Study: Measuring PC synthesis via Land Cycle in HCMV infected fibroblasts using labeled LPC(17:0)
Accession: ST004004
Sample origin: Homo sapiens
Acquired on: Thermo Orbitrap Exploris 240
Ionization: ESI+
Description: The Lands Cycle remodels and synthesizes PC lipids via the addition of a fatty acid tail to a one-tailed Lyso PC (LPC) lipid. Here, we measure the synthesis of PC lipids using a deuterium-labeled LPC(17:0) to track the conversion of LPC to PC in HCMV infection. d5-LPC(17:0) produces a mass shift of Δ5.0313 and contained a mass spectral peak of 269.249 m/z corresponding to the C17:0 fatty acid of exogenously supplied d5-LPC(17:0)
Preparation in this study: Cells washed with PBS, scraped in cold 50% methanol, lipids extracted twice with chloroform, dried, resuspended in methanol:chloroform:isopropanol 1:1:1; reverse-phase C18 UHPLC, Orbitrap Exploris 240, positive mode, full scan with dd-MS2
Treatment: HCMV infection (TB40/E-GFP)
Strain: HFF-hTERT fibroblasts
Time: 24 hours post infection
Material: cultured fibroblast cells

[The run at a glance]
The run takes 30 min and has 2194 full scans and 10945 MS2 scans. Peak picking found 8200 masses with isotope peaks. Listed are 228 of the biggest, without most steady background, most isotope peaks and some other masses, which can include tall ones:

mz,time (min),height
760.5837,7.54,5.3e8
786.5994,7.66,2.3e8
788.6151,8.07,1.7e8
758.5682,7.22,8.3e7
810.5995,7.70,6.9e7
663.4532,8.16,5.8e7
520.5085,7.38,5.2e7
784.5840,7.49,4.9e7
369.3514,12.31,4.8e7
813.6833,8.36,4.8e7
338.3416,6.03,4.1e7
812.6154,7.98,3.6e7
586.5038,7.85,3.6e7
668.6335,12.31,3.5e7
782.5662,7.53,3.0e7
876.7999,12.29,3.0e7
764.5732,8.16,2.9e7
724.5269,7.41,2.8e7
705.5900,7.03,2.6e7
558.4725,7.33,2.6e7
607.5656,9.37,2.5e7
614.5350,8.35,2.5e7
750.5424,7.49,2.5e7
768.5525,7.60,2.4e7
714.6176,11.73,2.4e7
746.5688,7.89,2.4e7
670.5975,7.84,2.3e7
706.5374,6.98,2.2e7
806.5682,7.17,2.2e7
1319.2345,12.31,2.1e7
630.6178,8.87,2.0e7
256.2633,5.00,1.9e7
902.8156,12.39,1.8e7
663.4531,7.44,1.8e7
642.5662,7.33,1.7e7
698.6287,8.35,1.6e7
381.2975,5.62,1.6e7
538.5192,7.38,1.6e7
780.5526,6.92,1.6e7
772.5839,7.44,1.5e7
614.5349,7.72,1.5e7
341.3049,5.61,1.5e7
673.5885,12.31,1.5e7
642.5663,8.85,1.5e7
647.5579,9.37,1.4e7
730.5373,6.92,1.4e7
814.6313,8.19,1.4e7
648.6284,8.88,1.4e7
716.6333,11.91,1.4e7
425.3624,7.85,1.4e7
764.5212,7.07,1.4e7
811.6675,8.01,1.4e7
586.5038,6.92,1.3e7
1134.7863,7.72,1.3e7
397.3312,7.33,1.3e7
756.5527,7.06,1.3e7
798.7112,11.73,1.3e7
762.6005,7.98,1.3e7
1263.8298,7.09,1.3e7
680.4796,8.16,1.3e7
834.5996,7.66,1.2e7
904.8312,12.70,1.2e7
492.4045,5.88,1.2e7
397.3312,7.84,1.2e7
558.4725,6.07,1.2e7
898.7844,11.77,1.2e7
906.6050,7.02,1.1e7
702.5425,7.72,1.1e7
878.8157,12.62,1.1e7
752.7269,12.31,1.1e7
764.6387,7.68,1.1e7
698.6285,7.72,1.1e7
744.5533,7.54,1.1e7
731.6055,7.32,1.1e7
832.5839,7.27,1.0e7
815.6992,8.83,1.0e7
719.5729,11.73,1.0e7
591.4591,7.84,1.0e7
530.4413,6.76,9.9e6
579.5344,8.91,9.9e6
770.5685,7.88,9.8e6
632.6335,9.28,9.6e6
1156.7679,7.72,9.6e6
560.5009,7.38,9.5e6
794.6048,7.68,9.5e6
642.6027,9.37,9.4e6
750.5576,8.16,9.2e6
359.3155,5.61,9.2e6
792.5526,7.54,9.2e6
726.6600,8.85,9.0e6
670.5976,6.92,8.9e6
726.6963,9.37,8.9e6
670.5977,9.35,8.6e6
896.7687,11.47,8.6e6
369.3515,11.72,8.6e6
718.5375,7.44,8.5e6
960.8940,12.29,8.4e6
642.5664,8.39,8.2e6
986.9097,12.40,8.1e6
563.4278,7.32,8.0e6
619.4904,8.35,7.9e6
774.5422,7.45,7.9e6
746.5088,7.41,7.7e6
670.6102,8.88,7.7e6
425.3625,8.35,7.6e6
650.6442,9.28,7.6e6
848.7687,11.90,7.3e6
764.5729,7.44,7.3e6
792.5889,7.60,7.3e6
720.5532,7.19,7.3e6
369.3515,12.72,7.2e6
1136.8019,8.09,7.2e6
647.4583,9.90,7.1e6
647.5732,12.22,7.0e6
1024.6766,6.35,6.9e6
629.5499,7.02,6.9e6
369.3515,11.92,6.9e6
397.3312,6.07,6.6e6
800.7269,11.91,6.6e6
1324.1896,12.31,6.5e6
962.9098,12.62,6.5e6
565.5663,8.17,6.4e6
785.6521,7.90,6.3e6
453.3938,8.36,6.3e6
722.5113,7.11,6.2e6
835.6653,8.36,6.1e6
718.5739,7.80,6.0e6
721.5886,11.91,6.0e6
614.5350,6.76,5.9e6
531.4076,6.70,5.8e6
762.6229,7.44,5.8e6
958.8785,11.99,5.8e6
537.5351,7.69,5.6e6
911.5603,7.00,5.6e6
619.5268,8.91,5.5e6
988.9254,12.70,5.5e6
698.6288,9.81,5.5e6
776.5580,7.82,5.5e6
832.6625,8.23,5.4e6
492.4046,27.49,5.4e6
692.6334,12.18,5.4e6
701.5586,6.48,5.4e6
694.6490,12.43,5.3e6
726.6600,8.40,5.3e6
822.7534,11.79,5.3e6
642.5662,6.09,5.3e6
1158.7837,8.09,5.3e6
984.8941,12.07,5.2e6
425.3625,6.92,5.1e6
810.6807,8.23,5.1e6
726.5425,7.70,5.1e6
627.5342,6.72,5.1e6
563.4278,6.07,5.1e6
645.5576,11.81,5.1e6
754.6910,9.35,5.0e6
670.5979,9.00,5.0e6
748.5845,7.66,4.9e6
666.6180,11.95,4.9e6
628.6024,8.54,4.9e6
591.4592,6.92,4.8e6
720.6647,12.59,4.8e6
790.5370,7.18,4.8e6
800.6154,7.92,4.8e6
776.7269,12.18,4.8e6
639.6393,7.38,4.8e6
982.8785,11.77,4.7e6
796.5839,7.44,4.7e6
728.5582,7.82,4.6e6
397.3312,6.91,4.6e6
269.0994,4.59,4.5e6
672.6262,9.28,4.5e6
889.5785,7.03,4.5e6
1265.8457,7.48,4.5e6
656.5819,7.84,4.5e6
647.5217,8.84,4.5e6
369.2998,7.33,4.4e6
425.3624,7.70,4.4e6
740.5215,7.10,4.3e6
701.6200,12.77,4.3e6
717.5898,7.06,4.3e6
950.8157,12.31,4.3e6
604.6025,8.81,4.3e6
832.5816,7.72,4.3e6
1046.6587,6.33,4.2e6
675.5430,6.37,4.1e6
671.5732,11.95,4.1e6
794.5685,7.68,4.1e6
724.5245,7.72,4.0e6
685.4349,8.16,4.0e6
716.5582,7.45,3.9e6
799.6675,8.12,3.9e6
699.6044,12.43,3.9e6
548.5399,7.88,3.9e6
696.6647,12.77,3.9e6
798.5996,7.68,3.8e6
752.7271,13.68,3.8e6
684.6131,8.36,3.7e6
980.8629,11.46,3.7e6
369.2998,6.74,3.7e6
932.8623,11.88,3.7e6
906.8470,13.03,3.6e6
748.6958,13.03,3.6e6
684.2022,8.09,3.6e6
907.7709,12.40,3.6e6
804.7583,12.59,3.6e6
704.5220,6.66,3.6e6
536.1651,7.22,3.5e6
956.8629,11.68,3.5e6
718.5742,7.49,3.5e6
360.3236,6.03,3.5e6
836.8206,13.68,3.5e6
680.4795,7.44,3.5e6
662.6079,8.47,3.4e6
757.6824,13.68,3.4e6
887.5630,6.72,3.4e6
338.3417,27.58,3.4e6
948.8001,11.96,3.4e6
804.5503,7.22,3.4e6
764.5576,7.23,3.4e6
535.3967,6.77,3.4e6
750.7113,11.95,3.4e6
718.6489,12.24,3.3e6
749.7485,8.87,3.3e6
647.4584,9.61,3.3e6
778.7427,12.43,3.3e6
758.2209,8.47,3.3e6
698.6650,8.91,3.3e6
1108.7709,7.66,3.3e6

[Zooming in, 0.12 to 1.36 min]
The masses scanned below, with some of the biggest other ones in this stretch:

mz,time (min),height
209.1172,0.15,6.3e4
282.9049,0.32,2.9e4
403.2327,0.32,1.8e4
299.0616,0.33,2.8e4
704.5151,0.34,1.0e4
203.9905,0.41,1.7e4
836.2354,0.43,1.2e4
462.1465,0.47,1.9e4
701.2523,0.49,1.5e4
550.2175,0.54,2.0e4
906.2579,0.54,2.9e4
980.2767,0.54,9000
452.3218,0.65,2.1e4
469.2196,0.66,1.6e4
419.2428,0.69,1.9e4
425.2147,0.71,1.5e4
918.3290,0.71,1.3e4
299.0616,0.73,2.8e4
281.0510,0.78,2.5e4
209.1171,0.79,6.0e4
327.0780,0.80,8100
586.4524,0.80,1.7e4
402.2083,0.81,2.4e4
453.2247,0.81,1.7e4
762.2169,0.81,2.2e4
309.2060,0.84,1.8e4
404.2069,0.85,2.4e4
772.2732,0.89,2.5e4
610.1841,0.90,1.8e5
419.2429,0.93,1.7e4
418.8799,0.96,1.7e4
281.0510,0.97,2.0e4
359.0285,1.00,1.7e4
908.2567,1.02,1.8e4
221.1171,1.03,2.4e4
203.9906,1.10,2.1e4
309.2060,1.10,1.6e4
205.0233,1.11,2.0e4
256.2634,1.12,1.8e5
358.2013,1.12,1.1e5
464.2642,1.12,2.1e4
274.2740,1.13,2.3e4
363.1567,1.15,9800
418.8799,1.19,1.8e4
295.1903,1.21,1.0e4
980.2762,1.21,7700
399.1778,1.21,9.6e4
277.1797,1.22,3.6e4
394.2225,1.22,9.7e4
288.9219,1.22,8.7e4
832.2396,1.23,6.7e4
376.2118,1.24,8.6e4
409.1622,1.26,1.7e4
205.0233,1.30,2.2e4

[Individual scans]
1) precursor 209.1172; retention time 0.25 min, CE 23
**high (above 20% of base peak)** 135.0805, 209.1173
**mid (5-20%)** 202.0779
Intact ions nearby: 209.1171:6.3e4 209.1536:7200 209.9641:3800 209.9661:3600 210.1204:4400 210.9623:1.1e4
The ion is C12H17O3+.
Assigned peaks: 209.1173 precursor; 135.0805 C9H11O+ (C3H6O2 lost)
Structure candidates for C12H16O3 [M+H]+, most likely first: ethyl 2-(4-methoxyphenyl)propanoate, CCOC(=O)C(C)c1ccc(OC)cc1, p=0.11; not listed, p=0.89

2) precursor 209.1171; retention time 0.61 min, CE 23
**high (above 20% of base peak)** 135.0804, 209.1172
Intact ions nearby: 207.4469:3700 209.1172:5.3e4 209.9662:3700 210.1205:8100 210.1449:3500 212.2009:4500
The ion is C12H17O3+.
Assigned peaks: 209.1172 precursor; 135.0804 C9H11O+ (C3H6O2 lost)

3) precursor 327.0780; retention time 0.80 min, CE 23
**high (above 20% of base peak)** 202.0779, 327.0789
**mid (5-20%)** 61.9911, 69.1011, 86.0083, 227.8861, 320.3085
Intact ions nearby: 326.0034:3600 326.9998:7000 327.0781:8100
Tentative formulas, best first: C18H16O4P+ 0.15. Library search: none.

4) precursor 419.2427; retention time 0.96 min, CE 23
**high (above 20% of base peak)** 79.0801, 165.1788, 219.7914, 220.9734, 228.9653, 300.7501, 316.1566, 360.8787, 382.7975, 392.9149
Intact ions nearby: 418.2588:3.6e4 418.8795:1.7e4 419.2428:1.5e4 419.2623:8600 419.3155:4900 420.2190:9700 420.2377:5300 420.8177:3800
Ion formula probably C24H35O6+. Another ion of the same compound would help confirm this. Much of the strong signal is not assigned to this ion. The spectrum may be mixed.

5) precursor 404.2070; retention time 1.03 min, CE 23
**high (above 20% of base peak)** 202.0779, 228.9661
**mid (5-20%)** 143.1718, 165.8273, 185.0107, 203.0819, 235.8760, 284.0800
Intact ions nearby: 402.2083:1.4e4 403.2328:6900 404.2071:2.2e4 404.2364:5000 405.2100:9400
Ion formula probably C22H30NO6+. A better scan would help confirm this. Much of the strong signal is not assigned to this ion.

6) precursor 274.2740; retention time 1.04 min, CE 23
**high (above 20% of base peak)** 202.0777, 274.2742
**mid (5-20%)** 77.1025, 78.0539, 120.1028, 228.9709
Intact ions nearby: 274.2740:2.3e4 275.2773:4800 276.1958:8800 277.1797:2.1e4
Ion formula probably C16H36NO2+.

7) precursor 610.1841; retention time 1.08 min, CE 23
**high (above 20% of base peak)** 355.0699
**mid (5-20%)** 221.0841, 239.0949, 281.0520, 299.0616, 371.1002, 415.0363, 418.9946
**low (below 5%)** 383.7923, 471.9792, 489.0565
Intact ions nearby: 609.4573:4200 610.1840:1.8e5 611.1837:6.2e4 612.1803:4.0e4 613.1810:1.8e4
Reads as siloxane background ion.

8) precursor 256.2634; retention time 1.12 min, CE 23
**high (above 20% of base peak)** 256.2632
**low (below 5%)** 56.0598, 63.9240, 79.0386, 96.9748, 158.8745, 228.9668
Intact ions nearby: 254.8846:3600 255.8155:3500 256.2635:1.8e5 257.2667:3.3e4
Ion formula probably C16H34NO+. Another ion of the same compound would help confirm this.

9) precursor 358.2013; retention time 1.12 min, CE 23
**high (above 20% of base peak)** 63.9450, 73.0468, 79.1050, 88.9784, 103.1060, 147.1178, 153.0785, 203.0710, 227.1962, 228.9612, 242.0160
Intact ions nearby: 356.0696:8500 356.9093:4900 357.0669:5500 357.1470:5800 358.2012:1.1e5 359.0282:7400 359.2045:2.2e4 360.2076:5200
Ion formula probably C21H28NO4+. A better scan would help confirm this. Much of the strong signal is not assigned to this ion.

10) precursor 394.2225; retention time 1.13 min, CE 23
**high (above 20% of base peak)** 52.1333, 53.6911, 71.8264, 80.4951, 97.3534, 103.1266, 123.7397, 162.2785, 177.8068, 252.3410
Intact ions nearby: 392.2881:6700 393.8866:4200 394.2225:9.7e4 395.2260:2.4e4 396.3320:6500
Ion formula probably C21H32NO6+. A better scan would help confirm this. Much of the strong signal is not assigned to this ion.

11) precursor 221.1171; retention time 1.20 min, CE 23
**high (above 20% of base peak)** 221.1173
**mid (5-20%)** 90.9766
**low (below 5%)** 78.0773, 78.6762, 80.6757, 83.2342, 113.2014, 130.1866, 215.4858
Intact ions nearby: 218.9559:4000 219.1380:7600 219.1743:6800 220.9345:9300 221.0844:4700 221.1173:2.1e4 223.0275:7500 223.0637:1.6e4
Ion formula probably C13H17O3+. May be an in-source fragment.

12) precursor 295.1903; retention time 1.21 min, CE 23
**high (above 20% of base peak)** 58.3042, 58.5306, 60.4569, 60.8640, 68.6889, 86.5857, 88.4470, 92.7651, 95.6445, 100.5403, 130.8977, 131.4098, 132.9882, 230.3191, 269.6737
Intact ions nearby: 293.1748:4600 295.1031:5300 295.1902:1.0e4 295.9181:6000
Ion formula probably C17H27O4+. A better scan would help confirm this. Much of the strong signal is not assigned to this ion.

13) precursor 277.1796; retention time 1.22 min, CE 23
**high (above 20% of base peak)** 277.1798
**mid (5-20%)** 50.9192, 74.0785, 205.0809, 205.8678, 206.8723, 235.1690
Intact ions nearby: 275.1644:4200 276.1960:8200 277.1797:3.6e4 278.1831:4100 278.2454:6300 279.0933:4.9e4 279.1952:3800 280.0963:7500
Ion formula probably C17H25O3+.

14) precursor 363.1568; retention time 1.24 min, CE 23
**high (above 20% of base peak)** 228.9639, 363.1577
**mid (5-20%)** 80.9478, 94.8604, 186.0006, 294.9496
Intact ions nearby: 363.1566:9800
Ion formula probably C21H24NaO4+. Another ion of the same compound would help confirm this.

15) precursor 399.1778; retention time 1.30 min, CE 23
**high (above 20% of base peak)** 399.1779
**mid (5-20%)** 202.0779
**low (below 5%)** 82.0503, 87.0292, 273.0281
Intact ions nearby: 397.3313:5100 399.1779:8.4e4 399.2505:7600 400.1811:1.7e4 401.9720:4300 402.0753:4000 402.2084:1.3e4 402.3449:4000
Ion formula probably C21H28NaO6+. Another ion of the same compound would help confirm this.
Assigned peaks: 399.1779 precursor; 202.0779 C16H10+•

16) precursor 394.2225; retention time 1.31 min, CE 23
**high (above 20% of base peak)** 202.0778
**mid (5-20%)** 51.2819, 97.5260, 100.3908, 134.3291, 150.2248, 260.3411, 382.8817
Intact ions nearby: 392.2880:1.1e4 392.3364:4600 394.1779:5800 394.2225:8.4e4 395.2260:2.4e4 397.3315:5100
Ion formula probably C21H32NO6+. A better scan would help confirm this. Much of the strong signal is not assigned to this ion.

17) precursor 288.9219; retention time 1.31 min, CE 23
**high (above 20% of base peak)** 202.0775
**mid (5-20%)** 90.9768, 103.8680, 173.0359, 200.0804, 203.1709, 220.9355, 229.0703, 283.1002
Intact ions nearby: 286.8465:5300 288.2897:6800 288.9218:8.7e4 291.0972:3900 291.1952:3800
Reads as inorganic or metal-containing ion. A better scan would help confirm this.

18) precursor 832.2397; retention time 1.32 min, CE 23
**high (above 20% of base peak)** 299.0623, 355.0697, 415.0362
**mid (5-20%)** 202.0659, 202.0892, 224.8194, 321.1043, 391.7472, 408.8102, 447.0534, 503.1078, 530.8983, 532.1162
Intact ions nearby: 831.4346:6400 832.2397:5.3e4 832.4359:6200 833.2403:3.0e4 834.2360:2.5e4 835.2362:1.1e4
Reads as siloxane background ion. A better scan would help confirm this.

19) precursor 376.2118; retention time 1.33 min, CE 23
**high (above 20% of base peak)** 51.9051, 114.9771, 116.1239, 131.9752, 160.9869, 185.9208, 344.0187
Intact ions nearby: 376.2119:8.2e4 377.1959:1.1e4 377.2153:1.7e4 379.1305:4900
Ion formula probably C21H30NO5+. Another ion of the same compound would help confirm this. Much of the strong signal is not assigned to this ion.

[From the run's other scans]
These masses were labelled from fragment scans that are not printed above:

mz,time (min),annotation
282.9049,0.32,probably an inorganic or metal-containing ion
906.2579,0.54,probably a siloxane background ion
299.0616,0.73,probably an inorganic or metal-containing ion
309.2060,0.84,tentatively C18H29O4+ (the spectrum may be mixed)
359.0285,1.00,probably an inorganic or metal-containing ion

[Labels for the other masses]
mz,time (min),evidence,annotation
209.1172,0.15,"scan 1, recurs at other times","C12H17O3+ (perhaps background, or a peak's tail)"
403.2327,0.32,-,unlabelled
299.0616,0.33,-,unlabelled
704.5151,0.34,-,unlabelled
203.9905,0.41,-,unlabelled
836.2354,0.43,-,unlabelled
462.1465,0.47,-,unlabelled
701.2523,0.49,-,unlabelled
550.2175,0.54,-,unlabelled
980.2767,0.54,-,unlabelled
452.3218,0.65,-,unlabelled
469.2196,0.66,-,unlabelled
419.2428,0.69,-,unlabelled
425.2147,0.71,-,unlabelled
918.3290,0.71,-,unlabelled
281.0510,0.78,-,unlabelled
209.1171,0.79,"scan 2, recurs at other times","C12H17O3+ (perhaps background, or a peak's tail)"
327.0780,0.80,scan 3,unlabelled
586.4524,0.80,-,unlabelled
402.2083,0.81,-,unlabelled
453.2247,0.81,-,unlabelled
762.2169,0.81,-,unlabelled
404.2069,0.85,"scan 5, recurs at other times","tentatively C22H30NO6+ (the spectrum may be mixed) (perhaps background, or a peak's tail)"
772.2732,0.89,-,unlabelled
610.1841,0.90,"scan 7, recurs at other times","probably a siloxane background ion (perhaps background, or a peak's tail)"
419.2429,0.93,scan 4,tentatively C24H35O6+ (the spectrum may be mixed)
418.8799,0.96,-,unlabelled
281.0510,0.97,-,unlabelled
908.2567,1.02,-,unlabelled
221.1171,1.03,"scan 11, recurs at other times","tentatively C13H17O3+ (perhaps background, or a peak's tail)"
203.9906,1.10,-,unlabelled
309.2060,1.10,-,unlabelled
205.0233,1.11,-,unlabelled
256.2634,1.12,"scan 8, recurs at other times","tentatively C16H34NO+ (perhaps background, or a peak's tail)"
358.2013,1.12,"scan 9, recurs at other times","tentatively C21H28NO4+ (the spectrum may be mixed) (perhaps background, or a peak's tail)"
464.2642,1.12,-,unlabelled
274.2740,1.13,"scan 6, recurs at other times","tentatively C16H36NO2+ (perhaps background, or a peak's tail)"
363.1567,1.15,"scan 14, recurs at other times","tentatively C21H24NaO4+ (perhaps background, or a peak's tail)"
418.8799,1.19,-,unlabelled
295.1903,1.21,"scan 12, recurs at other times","tentatively C17H27O4+ (the spectrum may be mixed) (perhaps background, or a peak's tail)"
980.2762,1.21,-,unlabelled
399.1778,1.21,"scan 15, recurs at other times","tentatively C21H28NaO6+ (perhaps background, or a peak's tail)"
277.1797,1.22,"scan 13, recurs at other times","tentatively C17H25O3+ (perhaps background, or a peak's tail)"
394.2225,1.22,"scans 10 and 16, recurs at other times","tentatively C21H32NO6+ (the spectrum may be mixed) (perhaps background, or a peak's tail)"
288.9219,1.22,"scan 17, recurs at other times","probably an inorganic or metal-containing ion (perhaps background, or a peak's tail)"
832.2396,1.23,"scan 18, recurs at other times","probably a siloxane background ion (perhaps background, or a peak's tail)"
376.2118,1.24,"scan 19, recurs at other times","tentatively C21H30NO5+ (the spectrum may be mixed) (perhaps background, or a peak's tail)"
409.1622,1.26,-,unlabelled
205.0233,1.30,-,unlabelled